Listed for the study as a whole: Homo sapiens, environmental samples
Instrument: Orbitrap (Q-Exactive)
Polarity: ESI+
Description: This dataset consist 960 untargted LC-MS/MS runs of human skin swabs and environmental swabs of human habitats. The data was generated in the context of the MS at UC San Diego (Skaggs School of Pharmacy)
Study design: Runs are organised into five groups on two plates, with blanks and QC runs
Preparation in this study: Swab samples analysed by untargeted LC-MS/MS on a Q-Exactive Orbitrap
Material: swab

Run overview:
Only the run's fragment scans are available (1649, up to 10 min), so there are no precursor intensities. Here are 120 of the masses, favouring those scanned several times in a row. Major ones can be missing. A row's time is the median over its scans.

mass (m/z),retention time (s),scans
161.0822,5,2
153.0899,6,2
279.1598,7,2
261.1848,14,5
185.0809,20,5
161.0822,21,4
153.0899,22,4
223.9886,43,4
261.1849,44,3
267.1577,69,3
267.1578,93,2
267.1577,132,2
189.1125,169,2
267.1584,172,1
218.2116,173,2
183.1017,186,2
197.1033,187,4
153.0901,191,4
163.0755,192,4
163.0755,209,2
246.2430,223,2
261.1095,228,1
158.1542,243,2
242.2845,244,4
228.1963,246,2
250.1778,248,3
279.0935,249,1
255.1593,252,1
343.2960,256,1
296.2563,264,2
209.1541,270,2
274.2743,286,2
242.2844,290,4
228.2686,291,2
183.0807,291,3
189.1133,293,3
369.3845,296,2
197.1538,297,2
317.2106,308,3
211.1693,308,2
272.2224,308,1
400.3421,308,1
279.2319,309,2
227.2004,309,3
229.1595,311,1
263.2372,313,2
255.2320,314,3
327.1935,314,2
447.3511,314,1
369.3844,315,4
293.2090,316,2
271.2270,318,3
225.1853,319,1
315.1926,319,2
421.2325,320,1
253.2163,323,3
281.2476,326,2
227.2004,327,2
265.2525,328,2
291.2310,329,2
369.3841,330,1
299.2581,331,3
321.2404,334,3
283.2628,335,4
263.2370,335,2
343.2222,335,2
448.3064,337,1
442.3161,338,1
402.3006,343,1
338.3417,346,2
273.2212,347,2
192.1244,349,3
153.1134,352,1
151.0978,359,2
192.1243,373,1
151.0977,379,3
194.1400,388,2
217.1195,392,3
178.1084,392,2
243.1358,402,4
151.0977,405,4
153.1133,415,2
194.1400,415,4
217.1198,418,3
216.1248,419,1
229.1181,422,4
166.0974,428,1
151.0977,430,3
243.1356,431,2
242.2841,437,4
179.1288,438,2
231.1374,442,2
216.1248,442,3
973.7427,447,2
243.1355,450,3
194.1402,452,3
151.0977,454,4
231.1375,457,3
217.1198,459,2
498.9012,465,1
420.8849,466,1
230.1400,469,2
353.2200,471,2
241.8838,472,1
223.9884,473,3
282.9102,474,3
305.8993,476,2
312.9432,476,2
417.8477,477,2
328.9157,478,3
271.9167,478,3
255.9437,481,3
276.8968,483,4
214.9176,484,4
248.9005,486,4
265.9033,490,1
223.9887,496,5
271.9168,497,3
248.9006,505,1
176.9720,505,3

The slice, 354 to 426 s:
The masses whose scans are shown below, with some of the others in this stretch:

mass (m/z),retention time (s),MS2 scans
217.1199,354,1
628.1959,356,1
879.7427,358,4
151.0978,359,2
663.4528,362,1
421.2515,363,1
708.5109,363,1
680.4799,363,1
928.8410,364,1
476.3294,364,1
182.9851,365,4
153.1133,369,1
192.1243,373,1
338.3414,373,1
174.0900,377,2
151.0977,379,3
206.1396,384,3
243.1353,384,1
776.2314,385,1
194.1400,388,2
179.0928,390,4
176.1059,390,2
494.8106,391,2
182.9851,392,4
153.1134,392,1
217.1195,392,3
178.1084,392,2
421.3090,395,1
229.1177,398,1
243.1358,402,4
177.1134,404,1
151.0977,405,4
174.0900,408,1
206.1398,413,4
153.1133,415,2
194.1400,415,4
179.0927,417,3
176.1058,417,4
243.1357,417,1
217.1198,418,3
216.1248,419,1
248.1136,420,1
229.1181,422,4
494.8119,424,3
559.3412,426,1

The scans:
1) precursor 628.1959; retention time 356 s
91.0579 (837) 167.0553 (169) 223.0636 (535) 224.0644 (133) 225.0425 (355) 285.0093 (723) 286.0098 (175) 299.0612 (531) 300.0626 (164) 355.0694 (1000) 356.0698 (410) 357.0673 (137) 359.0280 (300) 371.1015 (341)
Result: Likely siloxane background ion.

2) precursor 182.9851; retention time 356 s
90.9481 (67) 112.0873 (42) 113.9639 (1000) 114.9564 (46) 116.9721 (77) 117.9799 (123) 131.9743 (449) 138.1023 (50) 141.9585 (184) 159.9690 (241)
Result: Likely inorganic or metal-containing ion.

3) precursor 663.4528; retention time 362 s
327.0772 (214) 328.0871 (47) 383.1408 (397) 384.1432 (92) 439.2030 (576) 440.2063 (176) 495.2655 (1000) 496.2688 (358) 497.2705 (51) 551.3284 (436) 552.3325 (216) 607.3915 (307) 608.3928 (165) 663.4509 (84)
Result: [M+H]+ of Tris(2,4-di-tert-butylphenyl)phosphate (C42H63O4P); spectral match. CC(C)(C)c1ccc(OP(=O)(Oc2ccc(C(C)(C)C)cc2C(C)(C)C)Oc2ccc(C(C)(C)C)cc2C(C)(C)C)c(C(C)(C)C)c1.
Peak assignments:
383.1408 = C22H24O4P+
439.2030 = C26H32O4P+
495.2655 = C30H40O4P+ loss of C12H24
551.3284 = C34H48O4P+ loss of C8H16
607.3915 = C38H56O4P+ loss of C4H8
663.4509 = precursor

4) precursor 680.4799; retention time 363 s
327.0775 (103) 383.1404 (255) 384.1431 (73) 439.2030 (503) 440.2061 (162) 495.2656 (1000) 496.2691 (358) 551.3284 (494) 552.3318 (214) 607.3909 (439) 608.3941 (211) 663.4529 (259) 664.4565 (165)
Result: Appears at about the same time as scan 3, and the two masses fit one molecule, C42H63O4P, as [M+H]+ there and [M+NH4]+ here. [M+NH4]+ of C42H63O4P, probably Tris(2,4-di-tert-butylphenyl)phosphate, CC(C)(C)c1ccc(OP(=O)(Oc2ccc(C(C)(C)C)cc2C(C)(C)C)Oc2ccc(C(C)(C)C)cc2C(C)(C)C)c(C(C)(C)C)c1.
Structure candidates for C42H63O4P [M+NH4]+, most likely first:
86% Tris(2,4-di-tert-butylphenyl)phosphate, CC(C)(C)c1ccc(OP(=O)(Oc2ccc(C(C)(C)C)cc2C(C)(C)C)Oc2ccc(C(C)(C)C)cc2C(C)(C)C)c(C(C)(C)C)c1
14% none of these
Peak assignments:
327.0775 = C18H16O4P+
383.1404 = C22H24O4P+
439.2030 = C26H32O4P+
495.2656 = C30H40O4P+ loss of C12H27N
551.3284 = C34H48O4P+ loss of C8H19N
607.3909 = C38H56O4P+ loss of C4H11N
663.4529 = C42H64O4P+ loss of NH3

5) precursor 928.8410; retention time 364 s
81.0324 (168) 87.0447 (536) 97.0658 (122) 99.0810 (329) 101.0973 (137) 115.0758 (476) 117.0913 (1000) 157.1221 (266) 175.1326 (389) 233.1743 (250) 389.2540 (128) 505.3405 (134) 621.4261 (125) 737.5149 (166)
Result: Fragments with one fitting formula: 115.0758 C6H11O2+, 101.0973 C6H13O+, 99.0810 C6H11O+, 97.0658 C6H9O+, 87.0447 C4H7O2+. Formula: undetermined. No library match.

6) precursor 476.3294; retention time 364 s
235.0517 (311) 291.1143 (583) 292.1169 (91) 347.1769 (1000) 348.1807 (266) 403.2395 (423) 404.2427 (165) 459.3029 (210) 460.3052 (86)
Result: [M+NH4]+ of C28H43O3P; best candidate, uncertain: bis(2,4-ditert-butylphenyl) hydrogen phosphite, CC(C)(C)c1ccc(OP(O)Oc2ccc(C(C)(C)C)cc2C(C)(C)C)c(C(C)(C)C)c1. Class: Benzene and substituted derivatives.
Structure candidates for C28H43O3P [M+NH4]+, most likely first:
59% bis(2,4-ditert-butylphenyl) hydrogen phosphite, CC(C)(C)c1ccc(OP(O)Oc2ccc(C(C)(C)C)cc2C(C)(C)C)c(C(C)(C)C)c1
41% none of these
Peak assignments:
235.0517 = C12H12O3P+
291.1143 = C16H20O3P+ loss of C12H27N
347.1769 = C20H28O3P+ loss of C8H19N
403.2395 = C24H36O3P+ loss of C4H11N
459.3029 = C28H44O3P+ loss of NH3

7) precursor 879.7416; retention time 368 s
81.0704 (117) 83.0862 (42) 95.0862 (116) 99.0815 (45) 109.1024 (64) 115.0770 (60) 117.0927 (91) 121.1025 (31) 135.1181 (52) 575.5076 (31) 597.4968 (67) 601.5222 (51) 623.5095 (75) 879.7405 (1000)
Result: Best ion formula, uncertain: C55H100NaO6+.
Peak assignments:
81.0704 = C6H9+
83.0862 = C6H11+
95.0862 = C7H11+
99.0815 = C6H11O+
109.1024 = C8H13+
121.1025 = C9H13+
135.1181 = C10H15+
575.5076 = C37H67O4+
601.5222 = C39H69O4+
879.7405 = precursor

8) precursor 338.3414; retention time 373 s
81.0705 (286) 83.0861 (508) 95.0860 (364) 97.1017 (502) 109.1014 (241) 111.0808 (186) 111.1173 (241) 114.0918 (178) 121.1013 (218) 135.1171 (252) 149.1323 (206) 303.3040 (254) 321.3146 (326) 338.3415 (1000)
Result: Ion C22H44NO+, likely [M+H]+ of C22H43NO; structure open.
Peak assignments:
81.0705 = C6H9+
83.0861 = C6H11+
95.0860 = C7H11+
97.1017 = C7H13+
109.1014 = C8H13+
111.0808 = C7H11O+
111.1173 = C8H15+
114.0918 = C6H12NO+
121.1013 = C9H13+
135.1171 = C10H15+
149.1323 = C11H17+
338.3415 = precursor

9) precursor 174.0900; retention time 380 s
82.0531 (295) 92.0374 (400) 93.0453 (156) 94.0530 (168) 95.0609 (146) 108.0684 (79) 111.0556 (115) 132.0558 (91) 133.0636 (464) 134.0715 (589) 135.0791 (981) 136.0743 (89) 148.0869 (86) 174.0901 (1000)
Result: Fragments with one fitting formula: 134.0715 C7H8N3+, 132.0558 C7H6N3+, 95.0609 C5H7N2+. Formula: undetermined. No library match.

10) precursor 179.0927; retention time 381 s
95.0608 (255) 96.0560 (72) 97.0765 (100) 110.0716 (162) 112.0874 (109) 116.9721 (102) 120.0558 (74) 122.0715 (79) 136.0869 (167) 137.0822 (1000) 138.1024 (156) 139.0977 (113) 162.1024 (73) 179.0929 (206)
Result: Ion C8H11N4O+, likely [M+H]+ of C8H10N4O; structure open.
Peak assignments:
95.0608 = C5H7N2+ loss of C3H4N2O
96.0560 = C4H6N3+ loss of C4H5NO
97.0765 = C5H9N2+ loss of C3H2N2O
110.0716 = C5H8N3+ loss of C3H3NO
112.0874 = C5H10N3+ loss of C3HNO
120.0558 = C6H6N3+ loss of C2H5NO
122.0715 = C6H8N3+ loss of C2H3NO
136.0869 = C7H10N3+ loss of HNCO
137.0822 = C6H9N4+ loss of C2H2O
179.0929 = precursor

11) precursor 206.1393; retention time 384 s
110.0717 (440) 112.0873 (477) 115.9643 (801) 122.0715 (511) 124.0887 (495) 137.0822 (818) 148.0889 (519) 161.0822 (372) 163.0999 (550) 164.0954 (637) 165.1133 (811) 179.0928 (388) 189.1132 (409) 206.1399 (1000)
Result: Best ion formula, uncertain: C10H16N5+. The call may need more than this one scan.

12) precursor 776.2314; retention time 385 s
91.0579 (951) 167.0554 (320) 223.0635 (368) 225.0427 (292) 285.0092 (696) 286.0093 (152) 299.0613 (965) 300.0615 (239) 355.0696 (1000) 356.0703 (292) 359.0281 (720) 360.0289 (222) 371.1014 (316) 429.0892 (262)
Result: Likely siloxane background ion.

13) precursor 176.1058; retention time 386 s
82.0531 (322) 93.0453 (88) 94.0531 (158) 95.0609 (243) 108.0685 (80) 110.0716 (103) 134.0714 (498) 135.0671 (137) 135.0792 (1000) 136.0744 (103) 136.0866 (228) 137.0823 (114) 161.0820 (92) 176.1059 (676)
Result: Fragments with one fitting formula: 136.0866 C7H10N3+, 134.0714 C7H8N3+, 110.0716 C5H8N3+. Formula: undetermined. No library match.

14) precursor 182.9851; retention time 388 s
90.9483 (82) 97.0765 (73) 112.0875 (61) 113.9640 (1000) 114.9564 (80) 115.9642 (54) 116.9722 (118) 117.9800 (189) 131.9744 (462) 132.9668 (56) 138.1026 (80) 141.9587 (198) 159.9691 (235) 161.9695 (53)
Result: Likely inorganic or metal-containing ion.

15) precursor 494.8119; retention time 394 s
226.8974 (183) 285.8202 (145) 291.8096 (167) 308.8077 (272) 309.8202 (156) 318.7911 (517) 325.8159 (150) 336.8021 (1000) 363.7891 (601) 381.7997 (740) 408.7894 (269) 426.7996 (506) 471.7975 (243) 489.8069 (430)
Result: Likely inorganic or metal-containing ion.

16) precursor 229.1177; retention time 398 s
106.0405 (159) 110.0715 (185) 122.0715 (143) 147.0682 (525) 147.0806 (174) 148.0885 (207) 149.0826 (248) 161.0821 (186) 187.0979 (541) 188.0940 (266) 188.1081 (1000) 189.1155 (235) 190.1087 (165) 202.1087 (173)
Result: Fragments with one fitting formula: 122.0715 C6H8N3+, 110.0715 C5H8N3+. Often a marker: 110.0715 (histidine immonium); isomers are possible. Formula: undetermined. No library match.

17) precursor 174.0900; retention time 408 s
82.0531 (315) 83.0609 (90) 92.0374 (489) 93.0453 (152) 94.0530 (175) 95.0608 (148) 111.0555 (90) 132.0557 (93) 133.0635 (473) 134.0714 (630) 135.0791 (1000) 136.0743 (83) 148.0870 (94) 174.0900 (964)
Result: Fragments with one fitting formula: 134.0714 C7H8N3+, 132.0557 C7H6N3+, 95.0608 C5H7N2+. Formula: undetermined. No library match.

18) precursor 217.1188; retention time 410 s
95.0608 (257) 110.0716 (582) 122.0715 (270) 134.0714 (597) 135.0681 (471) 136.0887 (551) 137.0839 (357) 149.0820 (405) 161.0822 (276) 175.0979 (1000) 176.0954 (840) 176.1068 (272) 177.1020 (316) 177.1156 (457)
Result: Fragments with one fitting formula: 134.0714 C7H8N3+, 122.0715 C6H8N3+, 110.0716 C5H8N3+, 95.0608 C5H7N2+. Often a marker: 110.0716 (histidine immonium); isomers are possible. Formula: undetermined. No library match.

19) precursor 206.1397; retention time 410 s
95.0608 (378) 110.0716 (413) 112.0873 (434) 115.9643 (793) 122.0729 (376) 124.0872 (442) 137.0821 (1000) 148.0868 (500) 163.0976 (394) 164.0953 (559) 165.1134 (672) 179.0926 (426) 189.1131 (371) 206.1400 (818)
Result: Best ion formula, uncertain: C10H16N5+.
Peak assignments:
95.0608 = C5H7N2+ loss of C5H9N3
110.0716 = C5H8N3+ loss of C5H8N2
112.0873 = C5H10N3+ loss of C5H6N2
124.0872 = C6H10N3+ loss of C4H6N2
137.0821 = C6H9N4+ loss of C4H7N
148.0868 = C8H10N3+ loss of C2H6N2
163.0976 = C8H11N4+ loss of C2H5N
165.1134 = C8H13N4+ loss of C2H3N
206.1400 = precursor

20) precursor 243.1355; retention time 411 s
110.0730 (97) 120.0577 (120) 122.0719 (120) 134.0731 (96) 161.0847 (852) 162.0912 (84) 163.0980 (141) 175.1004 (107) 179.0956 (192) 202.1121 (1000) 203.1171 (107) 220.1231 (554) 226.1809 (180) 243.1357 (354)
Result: The ion is C12H15N6+. Another ion of the same compound would help confirm this. Much of the strong signal is not assigned to this ion.

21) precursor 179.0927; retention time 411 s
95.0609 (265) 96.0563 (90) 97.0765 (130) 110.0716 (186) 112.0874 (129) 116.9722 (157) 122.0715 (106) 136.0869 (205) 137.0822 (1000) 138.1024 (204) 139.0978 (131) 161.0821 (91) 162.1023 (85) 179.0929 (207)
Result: Ion C8H11N4O+, likely [M+H]+ of C8H10N4O; structure open.
Peak assignments:
95.0609 = C5H7N2+ loss of C3H4N2O
96.0563 = C4H6N3+ loss of C4H5NO
97.0765 = C5H9N2+ loss of C3H2N2O
110.0716 = C5H8N3+ loss of C3H3NO
112.0874 = C5H10N3+ loss of C3HNO
122.0715 = C6H8N3+ loss of C2H3NO
136.0869 = C7H10N3+ loss of HNCO
137.0822 = C6H9N4+ loss of C2H2O
161.0821 = C8H9N4+ loss of H2O
179.0929 = precursor

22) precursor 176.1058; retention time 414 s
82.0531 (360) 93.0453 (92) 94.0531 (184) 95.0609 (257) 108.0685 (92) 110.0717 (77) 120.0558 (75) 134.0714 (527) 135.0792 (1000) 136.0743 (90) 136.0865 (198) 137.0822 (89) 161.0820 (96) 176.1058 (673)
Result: Fragments with one fitting formula: 134.0714 C7H8N3+, 120.0558 C6H6N3+, 110.0717 C5H8N3+. Formula: undetermined. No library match.

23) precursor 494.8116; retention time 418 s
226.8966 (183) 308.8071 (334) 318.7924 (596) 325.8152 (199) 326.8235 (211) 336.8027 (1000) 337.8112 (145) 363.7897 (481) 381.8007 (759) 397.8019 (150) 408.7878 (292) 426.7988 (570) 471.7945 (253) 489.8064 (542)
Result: Likely inorganic or metal-containing ion.

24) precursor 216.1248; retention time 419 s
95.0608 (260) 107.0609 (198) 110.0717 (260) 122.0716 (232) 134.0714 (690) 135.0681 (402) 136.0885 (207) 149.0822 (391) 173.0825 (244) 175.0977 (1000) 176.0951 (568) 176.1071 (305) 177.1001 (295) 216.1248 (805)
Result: The ion is C11H14N5+. This scan alone may not settle the call.
Peak assignments:
95.0608 = C5H7N2+ loss of C6H7N3
107.0609 = C6H7N2+ loss of C5H7N3
110.0717 = C5H8N3+ loss of C6H6N2
122.0716 = C6H8N3+ loss of C5H6N2
134.0714 = C7H8N3+ loss of C4H6N2
149.0822 = C7H9N4+ loss of C4H5N
173.0825 = C9H9N4+ loss of C2H5N
175.0977 = C9H11N4+ loss of C2H3N
176.1071 = C9H12N4+•
216.1248 = precursor

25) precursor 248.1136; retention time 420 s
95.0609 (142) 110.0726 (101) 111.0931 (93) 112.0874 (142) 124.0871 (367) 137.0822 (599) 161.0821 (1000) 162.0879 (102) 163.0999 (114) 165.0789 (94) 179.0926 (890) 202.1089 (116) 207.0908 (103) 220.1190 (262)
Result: Best ion formula, uncertain: C11H14N5O2+.
Peak assignments:
95.0609 = C5H7N2+ loss of C6H7N3O2
110.0726 = C5H8N3+ loss of C6H6N2O2
111.0931 = C6H11N2+ loss of C5H3N3O2
112.0874 = C5H10N3+ loss of C6H4N2O2
124.0871 = C6H10N3+ loss of C5H4N2O2
137.0822 = C6H9N4+ loss of C5H5NO2
161.0821 = C8H9N4+ loss of C3H5NO2
179.0926 = C8H11N4O+ loss of C3H3NO
202.1089 = C10H12N5+ loss of CH2O2
220.1190 = C10H14N5O+ loss of CO

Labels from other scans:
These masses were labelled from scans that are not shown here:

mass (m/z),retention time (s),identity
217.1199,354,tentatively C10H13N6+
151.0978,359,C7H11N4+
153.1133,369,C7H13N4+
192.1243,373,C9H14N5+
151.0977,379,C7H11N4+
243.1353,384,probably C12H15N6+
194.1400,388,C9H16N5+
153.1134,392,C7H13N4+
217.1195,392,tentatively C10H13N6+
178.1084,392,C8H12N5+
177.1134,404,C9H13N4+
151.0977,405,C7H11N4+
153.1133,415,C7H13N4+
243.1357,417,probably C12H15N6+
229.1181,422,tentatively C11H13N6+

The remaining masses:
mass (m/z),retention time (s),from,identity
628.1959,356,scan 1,probably a siloxane background ion
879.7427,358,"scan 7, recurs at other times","tentatively C55H100NaO6+ (perhaps background, or a peak's tail)"
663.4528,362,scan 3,"putatively Tris(2,4-di-tert-butylphenyl)phosphate, C42H63O4P [M+H]+, usually a lab contaminant"
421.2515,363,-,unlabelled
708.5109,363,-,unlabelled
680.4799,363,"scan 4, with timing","probably [M+NH4]+ of the molecule that gives 663.4528 (putatively Tris(2,4-di-tert-butylphenyl)phosphate), usually a lab contaminant"
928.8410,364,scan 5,unlabelled
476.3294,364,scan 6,"tentatively bis(2,4-ditert-butylphenyl) hydrogen phosphite, C28H43O3P [M+NH4]+, usually a lab contaminant"
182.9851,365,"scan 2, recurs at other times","probably an inorganic or metal-containing ion (perhaps background, or a peak's tail)"
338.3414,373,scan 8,probably C22H43NO [M+H]+
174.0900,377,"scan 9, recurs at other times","unlabelled (perhaps background, or a peak's tail)"
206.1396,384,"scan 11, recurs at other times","tentatively C10H16N5+ (perhaps background, or a peak's tail)"
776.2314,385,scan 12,probably a siloxane background ion
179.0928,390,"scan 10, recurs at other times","probably C8H10N4O [M+H]+ (perhaps background, or a peak's tail)"
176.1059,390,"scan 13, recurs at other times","unlabelled (perhaps background, or a peak's tail)"
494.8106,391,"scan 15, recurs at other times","probably an inorganic or metal-containing ion (perhaps background, or a peak's tail)"
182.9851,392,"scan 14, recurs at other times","probably an inorganic or metal-containing ion (perhaps background, or a peak's tail)"
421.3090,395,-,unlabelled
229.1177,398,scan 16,unlabelled
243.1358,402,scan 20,probably C12H15N6+ (the spectrum may be mixed)
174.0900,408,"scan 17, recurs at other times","unlabelled (perhaps background, or a peak's tail)"
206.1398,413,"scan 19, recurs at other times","tentatively C10H16N5+ (perhaps background, or a peak's tail)"
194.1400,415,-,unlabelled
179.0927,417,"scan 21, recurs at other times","probably C8H10N4O [M+H]+ (perhaps background, or a peak's tail)"
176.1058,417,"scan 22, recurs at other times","unlabelled (perhaps background, or a peak's tail)"
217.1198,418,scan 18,unlabelled
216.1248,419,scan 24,probably C11H14N5+
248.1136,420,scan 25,tentatively C11H14N5O2+
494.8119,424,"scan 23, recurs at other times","probably an inorganic or metal-containing ion (perhaps background, or a peak's tail)"
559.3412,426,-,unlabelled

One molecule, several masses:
- At 362 s, 2 masses probably come from one molecule, putatively Tris(2,4-di-tert-butylphenyl)phosphate (C42H63O4P), usually a lab contaminant: 663.4528 [M+H]+ and 680.4799 [M+NH4]+.